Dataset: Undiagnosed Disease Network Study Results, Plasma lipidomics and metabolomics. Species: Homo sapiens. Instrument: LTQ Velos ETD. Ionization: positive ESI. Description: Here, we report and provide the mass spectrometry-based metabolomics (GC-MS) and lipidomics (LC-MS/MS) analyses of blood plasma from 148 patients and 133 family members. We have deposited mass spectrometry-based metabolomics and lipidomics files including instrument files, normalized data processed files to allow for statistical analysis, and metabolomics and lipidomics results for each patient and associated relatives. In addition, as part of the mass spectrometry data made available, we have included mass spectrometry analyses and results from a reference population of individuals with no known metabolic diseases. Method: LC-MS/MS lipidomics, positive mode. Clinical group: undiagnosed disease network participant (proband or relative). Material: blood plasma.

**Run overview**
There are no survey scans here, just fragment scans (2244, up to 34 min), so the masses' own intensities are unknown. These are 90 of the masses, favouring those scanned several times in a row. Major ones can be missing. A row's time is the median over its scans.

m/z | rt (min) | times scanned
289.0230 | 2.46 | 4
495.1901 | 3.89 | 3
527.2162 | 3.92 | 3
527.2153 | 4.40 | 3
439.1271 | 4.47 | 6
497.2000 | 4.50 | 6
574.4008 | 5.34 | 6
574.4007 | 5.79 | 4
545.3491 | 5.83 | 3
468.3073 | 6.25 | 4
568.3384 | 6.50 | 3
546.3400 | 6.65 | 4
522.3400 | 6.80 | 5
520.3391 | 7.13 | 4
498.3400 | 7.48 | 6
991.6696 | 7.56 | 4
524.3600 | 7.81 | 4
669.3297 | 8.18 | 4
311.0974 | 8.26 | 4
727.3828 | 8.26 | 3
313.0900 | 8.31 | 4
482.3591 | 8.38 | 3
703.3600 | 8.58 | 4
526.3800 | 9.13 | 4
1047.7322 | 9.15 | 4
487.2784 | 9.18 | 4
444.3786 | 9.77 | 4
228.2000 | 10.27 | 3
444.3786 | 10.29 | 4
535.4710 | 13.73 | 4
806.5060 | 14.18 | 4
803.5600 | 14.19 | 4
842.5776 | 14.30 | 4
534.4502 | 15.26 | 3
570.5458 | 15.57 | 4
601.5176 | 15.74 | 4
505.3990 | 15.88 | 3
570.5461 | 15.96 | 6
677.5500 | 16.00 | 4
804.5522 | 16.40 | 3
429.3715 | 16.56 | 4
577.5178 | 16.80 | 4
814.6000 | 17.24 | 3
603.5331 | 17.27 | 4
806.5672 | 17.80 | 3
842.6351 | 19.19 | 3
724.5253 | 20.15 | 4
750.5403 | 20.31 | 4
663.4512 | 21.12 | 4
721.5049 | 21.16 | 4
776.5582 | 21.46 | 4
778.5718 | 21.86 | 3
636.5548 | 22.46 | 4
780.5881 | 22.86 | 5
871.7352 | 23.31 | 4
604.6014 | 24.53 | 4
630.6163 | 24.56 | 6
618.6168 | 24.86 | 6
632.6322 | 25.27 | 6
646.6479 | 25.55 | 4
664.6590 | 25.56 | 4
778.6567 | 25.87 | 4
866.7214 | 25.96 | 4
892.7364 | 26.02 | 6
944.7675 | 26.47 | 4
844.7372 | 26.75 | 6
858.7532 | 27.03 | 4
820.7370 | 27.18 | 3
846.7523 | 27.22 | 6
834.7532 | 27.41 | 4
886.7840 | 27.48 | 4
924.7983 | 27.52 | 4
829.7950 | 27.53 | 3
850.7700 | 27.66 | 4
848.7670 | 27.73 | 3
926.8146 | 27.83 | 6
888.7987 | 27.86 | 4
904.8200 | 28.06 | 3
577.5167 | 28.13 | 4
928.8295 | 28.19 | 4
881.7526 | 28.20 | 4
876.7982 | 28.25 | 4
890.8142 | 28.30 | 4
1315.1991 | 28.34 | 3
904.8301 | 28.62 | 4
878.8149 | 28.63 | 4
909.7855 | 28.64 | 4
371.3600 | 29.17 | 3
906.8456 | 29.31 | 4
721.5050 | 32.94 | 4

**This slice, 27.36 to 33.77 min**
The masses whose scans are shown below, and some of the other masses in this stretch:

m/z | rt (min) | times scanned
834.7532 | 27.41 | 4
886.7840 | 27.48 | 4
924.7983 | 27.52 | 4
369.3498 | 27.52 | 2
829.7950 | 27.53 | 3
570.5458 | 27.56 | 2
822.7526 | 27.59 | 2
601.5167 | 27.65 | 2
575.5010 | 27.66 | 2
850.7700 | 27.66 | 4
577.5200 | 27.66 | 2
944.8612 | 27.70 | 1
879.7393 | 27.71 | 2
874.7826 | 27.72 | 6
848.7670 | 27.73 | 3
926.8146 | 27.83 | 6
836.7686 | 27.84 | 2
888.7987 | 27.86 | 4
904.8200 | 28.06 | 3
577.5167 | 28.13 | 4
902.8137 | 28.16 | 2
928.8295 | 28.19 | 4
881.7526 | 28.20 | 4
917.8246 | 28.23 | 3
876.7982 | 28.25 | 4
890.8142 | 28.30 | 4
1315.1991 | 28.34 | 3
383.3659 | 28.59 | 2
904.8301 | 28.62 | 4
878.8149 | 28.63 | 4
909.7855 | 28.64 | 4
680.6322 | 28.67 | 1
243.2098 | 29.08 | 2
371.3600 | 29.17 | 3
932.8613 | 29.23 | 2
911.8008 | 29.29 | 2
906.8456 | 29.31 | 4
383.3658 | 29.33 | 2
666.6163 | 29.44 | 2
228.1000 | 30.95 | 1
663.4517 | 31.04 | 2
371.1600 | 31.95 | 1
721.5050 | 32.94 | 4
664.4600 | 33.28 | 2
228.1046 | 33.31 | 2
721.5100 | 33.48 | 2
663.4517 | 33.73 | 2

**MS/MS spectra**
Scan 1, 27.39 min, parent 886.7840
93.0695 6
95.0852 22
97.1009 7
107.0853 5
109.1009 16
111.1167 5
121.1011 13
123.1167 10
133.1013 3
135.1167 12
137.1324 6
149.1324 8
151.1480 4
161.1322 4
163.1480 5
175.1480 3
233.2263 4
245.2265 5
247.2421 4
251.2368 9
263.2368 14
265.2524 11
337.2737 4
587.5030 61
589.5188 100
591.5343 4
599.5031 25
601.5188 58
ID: Lipid: TG 53:4 (C56H100O6, [M+NH4]+).
Fragment ions:
- 601.5188 = C39H69O4+
- 599.5031 = C39H67O4+
- 591.5343 = C38H71O4+
- 589.5188 = C38H69O4+
- 587.5030 = C38H67O4+
- 265.2524 = C18H33O+
- 263.2368 = C18H31O+
- 251.2368 = C17H31O+
- 245.2265 = C18H29+
- 163.1480 = C12H19+
- 151.1480 = C11H19+
- 149.1324 = C11H17+
- 137.1324 = C10H17+
- 135.1167 = C10H15+
- 123.1167 = C9H15+
- 121.1011 = C9H13+
- 111.1167 = C8H15+
- 109.1009 = C8H13+
- 107.0853 = C8H11+
- 97.1009 = C7H13+
- 95.0852 = C7H11+
- 93.0695 = C7H9+

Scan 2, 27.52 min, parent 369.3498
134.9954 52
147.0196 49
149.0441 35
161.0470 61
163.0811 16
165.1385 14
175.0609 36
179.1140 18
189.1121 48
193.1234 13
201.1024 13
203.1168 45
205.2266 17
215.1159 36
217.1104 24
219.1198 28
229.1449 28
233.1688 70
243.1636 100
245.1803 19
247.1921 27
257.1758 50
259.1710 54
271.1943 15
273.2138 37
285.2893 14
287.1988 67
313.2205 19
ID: Composition C27H45+; not identified further. This scan alone may not settle the call. Much of the strong signal is not assigned to this ion.

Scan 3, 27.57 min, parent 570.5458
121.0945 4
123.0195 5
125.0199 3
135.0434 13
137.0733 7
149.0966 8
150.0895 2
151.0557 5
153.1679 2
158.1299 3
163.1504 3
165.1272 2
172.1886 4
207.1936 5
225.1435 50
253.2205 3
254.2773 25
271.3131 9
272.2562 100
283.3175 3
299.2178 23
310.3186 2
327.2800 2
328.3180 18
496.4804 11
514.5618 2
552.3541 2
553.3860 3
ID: Best ion formula, uncertain: C35H72NO4+. This scan alone may not settle the call.

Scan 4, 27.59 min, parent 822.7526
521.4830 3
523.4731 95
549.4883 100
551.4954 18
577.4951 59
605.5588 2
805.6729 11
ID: Likely formula C51H96O6 ([M+NH4]+, ion C51H100NO6+). Confidence 0.99. Likely class: Glycerolipids.
Fragment ions:
- 549.4883 = C35H65O4+
- 523.4731 = C33H63O4+

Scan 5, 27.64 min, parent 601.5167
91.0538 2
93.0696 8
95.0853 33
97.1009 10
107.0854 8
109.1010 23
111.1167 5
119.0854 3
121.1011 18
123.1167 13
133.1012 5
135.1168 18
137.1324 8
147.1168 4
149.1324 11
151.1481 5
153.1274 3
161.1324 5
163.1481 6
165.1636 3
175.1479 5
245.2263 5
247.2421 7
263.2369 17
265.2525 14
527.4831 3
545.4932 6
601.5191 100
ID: Likely formula C39H70O5 ([M+H-H2O]+, ion C39H69O4+). Confidence 0.85.
Fragment ions:
- 601.5191 = precursor
- 545.4932 = C36H65O3+ (loss of C3H4O)
- 527.4831 = C36H63O2+ (loss of C3H6O2)
- 265.2525 = C18H33O+
- 263.2369 = C18H31O+
- 247.2421 = C18H31+
- 245.2263 = C18H29+
- 175.1479 = C13H19+
- 165.1636 = C12H21+
- 163.1481 = C12H19+
- 161.1324 = C12H17+
- 153.1274 = C10H17O+
- 151.1481 = C11H19+
- 149.1324 = C11H17+
- 147.1168 = C11H15+
- 137.1324 = C10H17+
- 135.1168 = C10H15+
- 133.1012 = C10H13+
- 123.1167 = C9H15+
- 121.1011 = C9H13+
- 119.0854 = C9H11+
- 111.1167 = C8H15+
- 109.1010 = C8H13+
- 107.0854 = C8H11+
- 97.1009 = C7H13+
- 95.0853 = C7H11+
- 93.0696 = C7H9+
- 91.0538 = C7H7+

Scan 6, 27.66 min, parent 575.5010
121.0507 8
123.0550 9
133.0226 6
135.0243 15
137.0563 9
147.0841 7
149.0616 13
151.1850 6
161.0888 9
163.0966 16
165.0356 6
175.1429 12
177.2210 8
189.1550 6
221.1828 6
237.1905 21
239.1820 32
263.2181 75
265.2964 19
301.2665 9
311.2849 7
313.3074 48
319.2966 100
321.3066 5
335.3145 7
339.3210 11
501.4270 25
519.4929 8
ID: Best ion formula, uncertain: C37H67O4+. This scan alone may not settle the call.

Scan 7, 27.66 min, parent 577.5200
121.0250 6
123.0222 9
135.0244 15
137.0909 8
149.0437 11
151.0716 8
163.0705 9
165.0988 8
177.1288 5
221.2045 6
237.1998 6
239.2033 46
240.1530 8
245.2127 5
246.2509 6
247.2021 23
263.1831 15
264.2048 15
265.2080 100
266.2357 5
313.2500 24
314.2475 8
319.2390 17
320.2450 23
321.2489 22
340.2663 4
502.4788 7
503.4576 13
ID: Composition C37H69O4+; not identified further. This scan alone may not settle the call. Much of the strong signal is not assigned to this ion.

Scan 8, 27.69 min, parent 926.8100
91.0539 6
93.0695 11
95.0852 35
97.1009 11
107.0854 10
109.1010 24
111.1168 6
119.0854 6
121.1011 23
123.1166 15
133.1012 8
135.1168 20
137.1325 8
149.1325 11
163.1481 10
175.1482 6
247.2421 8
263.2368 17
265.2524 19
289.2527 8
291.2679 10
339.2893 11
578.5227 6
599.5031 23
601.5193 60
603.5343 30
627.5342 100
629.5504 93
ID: Best ion formula, uncertain: C59H108NO6+.
Fragment ions:
- 629.5504 = C41H73O4+
- 627.5342 = C41H71O4+
- 603.5343 = C39H71O4+
- 601.5193 = C39H69O4+
- 599.5031 = C39H67O4+
- 339.2893 = C21H39O3+
- 291.2679 = C20H35O+
- 289.2527 = C20H33O+
- 265.2524 = C18H33O+
- 263.2368 = C18H31O+
- 247.2421 = C18H31+
- 175.1482 = C13H19+
- 163.1481 = C12H19+
- 149.1325 = C11H17+
- 137.1325 = C10H17+
- 135.1168 = C10H15+
- 133.1012 = C10H13+
- 123.1166 = C9H15+
- 121.1011 = C9H13+
- 119.0854 = C9H11+
- 111.1168 = C8H15+
- 109.1010 = C8H13+
- 107.0854 = C8H11+
- 97.1009 = C7H13+
- 95.0852 = C7H11+
- 93.0695 = C7H9+
- 91.0539 = C7H7+

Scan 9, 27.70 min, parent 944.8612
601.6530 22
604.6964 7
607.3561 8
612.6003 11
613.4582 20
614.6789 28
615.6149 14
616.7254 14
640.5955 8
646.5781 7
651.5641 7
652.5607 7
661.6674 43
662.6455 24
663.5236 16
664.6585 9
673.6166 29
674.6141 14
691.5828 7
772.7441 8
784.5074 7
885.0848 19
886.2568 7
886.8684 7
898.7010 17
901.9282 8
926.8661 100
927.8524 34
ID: Best ion formula, uncertain: C60H114NO6+.

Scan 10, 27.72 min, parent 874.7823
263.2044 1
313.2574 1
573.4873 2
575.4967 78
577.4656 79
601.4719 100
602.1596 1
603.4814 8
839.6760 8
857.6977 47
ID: Composition C55H104NO6+; not identified further. This scan alone may not settle the call. Much of the strong signal is not assigned to this ion.

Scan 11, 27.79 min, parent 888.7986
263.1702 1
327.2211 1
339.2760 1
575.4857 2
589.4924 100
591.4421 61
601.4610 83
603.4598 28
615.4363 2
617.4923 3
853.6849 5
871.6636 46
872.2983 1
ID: Best ion formula, uncertain: C56H106NO6+. This scan alone may not settle the call. Much of the strong signal is not assigned to this ion.

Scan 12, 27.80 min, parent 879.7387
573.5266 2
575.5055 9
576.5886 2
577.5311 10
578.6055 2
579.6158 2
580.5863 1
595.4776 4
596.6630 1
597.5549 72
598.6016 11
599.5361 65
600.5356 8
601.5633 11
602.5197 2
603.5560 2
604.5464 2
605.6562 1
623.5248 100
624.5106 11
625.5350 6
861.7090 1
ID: Best ion formula, uncertain: C55H100NaO6+. This scan alone may not settle the call. Confidence 0.69.
Fragment ions:
- 625.5350 = C36H74NaO6+
- 624.5106 = C39H69NaO4+•
- 623.5248 = C38H71O6+
- 599.5361 = C38H72NaO3+
- 577.5311 = C39H70NaO+

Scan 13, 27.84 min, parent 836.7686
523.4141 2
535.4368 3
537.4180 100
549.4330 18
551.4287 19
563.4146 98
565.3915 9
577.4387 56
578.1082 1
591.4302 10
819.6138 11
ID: Composition C52H102NO6+; not identified further. This scan alone may not settle the call. Much of the strong signal is not assigned to this ion.

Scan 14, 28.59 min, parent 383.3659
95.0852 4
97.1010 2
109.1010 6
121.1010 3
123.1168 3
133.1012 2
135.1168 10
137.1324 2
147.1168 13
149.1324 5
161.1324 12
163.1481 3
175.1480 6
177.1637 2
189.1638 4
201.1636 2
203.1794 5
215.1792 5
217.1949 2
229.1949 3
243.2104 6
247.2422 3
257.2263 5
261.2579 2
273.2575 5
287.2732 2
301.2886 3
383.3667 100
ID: Composition C28H47+; not identified further. Confidence 1.00. Likely class: Steroids and steroid derivatives.
Fragment ions:
- 383.3667 = precursor
- 301.2886 = C22H37+ (loss of C6H10)
- 287.2732 = C21H35+ (loss of C7H12)
- 273.2575 = C20H33+ (loss of C8H14)
- 261.2579 = C19H33+ (loss of C9H14)
- 257.2263 = C19H29+ (loss of C9H18)
- 247.2422 = C18H31+ (loss of C10H16)
- 243.2104 = C18H27+ (loss of C10H20)
- 229.1949 = C17H25+ (loss of C11H22)
- 217.1949 = C16H25+ (loss of C12H22)
- 215.1792 = C16H23+ (loss of C12H24)
- 203.1794 = C15H23+ (loss of C13H24)
- 201.1636 = C15H21+ (loss of C13H26)
- 189.1638 = C14H21+ (loss of C14H26)
- 177.1637 = C13H21+
- 175.1480 = C13H19+
- 163.1481 = C12H19+
- 161.1324 = C12H17+
- 149.1324 = C11H17+
- 147.1168 = C11H15+
- 137.1324 = C10H17+
- 135.1168 = C10H15+
- 133.1012 = C10H13+
- 123.1168 = C9H15+
- 121.1010 = C9H13+
- 109.1010 = C8H13+
- 97.1010 = C7H13+
- 95.0852 = C7H11+

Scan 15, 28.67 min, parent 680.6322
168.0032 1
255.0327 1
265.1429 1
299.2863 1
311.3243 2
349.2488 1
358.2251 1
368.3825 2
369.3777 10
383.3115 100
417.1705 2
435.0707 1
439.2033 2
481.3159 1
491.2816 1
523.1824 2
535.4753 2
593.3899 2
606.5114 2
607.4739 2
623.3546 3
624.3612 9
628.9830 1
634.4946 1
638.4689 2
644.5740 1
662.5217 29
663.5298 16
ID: Best ion formula, uncertain: C46H82NO2+. Another ion of the same compound would help confirm this. Much of the strong signal is not assigned to this ion.

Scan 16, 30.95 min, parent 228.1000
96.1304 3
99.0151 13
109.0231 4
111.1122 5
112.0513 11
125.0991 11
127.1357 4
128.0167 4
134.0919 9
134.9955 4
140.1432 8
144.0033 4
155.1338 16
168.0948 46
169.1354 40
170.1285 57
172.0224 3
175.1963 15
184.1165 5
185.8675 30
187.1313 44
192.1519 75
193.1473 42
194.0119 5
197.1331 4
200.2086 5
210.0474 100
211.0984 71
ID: No annotation.

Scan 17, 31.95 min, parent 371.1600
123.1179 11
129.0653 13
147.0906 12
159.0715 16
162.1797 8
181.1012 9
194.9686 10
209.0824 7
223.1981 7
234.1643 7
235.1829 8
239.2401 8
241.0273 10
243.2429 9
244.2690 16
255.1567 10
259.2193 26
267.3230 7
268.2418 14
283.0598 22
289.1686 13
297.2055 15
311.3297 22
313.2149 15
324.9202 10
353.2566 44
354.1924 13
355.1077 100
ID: By mass alone: 129.0653 C5H9N2O2+.

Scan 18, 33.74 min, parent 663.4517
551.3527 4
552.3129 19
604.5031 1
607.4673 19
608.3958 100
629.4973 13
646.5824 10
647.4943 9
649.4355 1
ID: Composition C42H64O4P+; not identified further. This scan alone may not settle the call.

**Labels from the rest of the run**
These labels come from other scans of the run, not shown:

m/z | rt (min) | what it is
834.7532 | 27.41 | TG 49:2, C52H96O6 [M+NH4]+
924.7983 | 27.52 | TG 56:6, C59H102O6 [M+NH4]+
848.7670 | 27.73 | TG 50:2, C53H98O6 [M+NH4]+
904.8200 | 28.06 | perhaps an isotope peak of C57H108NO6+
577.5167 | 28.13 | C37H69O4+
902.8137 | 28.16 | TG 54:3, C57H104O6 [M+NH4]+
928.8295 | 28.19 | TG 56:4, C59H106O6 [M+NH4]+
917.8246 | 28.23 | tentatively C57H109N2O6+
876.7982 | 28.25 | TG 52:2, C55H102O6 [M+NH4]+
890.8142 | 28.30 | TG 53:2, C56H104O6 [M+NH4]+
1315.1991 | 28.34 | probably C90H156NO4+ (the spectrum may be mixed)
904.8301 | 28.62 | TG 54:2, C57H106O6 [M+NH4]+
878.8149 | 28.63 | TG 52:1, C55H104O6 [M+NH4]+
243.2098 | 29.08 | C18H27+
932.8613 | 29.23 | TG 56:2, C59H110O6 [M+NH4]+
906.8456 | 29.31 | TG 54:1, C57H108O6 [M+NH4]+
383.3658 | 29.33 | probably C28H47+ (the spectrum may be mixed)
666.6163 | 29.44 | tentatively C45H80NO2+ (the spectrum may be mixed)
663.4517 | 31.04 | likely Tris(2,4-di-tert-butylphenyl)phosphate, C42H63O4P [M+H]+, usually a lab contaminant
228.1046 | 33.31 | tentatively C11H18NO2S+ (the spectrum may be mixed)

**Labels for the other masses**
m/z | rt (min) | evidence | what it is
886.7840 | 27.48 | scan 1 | TG 53:4, C56H100O6 [M+NH4]+
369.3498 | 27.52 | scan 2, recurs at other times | probably C27H45+ (the spectrum may be mixed) (perhaps background, or a peak's tail)
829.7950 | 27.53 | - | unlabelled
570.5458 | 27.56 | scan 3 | tentatively C35H72NO4+
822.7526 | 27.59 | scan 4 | probably C51H96O6 [M+NH4]+
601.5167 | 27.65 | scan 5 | probably C39H70O5 [M+H-H2O]+
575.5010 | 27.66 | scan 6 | tentatively C37H67O4+
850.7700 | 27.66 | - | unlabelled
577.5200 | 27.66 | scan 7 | probably C37H69O4+ (the spectrum may be mixed)
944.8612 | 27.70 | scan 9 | tentatively C60H114NO6+
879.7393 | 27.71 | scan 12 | tentatively C55H100NaO6+
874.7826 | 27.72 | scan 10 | probably C55H104NO6+ (the spectrum may be mixed)
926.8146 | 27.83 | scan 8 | tentatively C59H108NO6+
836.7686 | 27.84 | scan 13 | probably C52H102NO6+ (the spectrum may be mixed)
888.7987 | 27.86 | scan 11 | tentatively C56H106NO6+ (the spectrum may be mixed)
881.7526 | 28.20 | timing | probably [M+Na]+ of the molecule that gives 876.7982 (TG 52:2)
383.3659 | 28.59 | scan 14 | C28H47+
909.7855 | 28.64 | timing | probably [M+Na]+ of the molecule that gives 904.8301 (TG 54:2)
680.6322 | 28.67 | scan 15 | tentatively C46H82NO2+ (the spectrum may be mixed)
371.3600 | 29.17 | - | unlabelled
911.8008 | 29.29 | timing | probably [M+Na]+ of the molecule that gives 906.8456 (TG 54:1)
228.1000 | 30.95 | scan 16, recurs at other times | unlabelled (perhaps background, or a peak's tail)
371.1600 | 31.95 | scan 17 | unlabelled
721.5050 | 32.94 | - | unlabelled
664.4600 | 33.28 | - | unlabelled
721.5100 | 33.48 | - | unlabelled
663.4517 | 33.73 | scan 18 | probably C42H64O4P+

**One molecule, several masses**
- At 28.25 min, 2 masses probably come from one molecule, TG 52:2 (C55H102O6): 876.7982 [M+NH4]+ and 881.7526 [M+Na]+.
- At 28.62 min, 2 masses probably come from one molecule, TG 54:2 (C57H106O6): 904.8301 [M+NH4]+ and 909.7855 [M+Na]+.
- At 29.31 min, 2 masses probably come from one molecule, TG 54:1 (C57H108O6): 906.8456 [M+NH4]+ and 911.8008 [M+Na]+.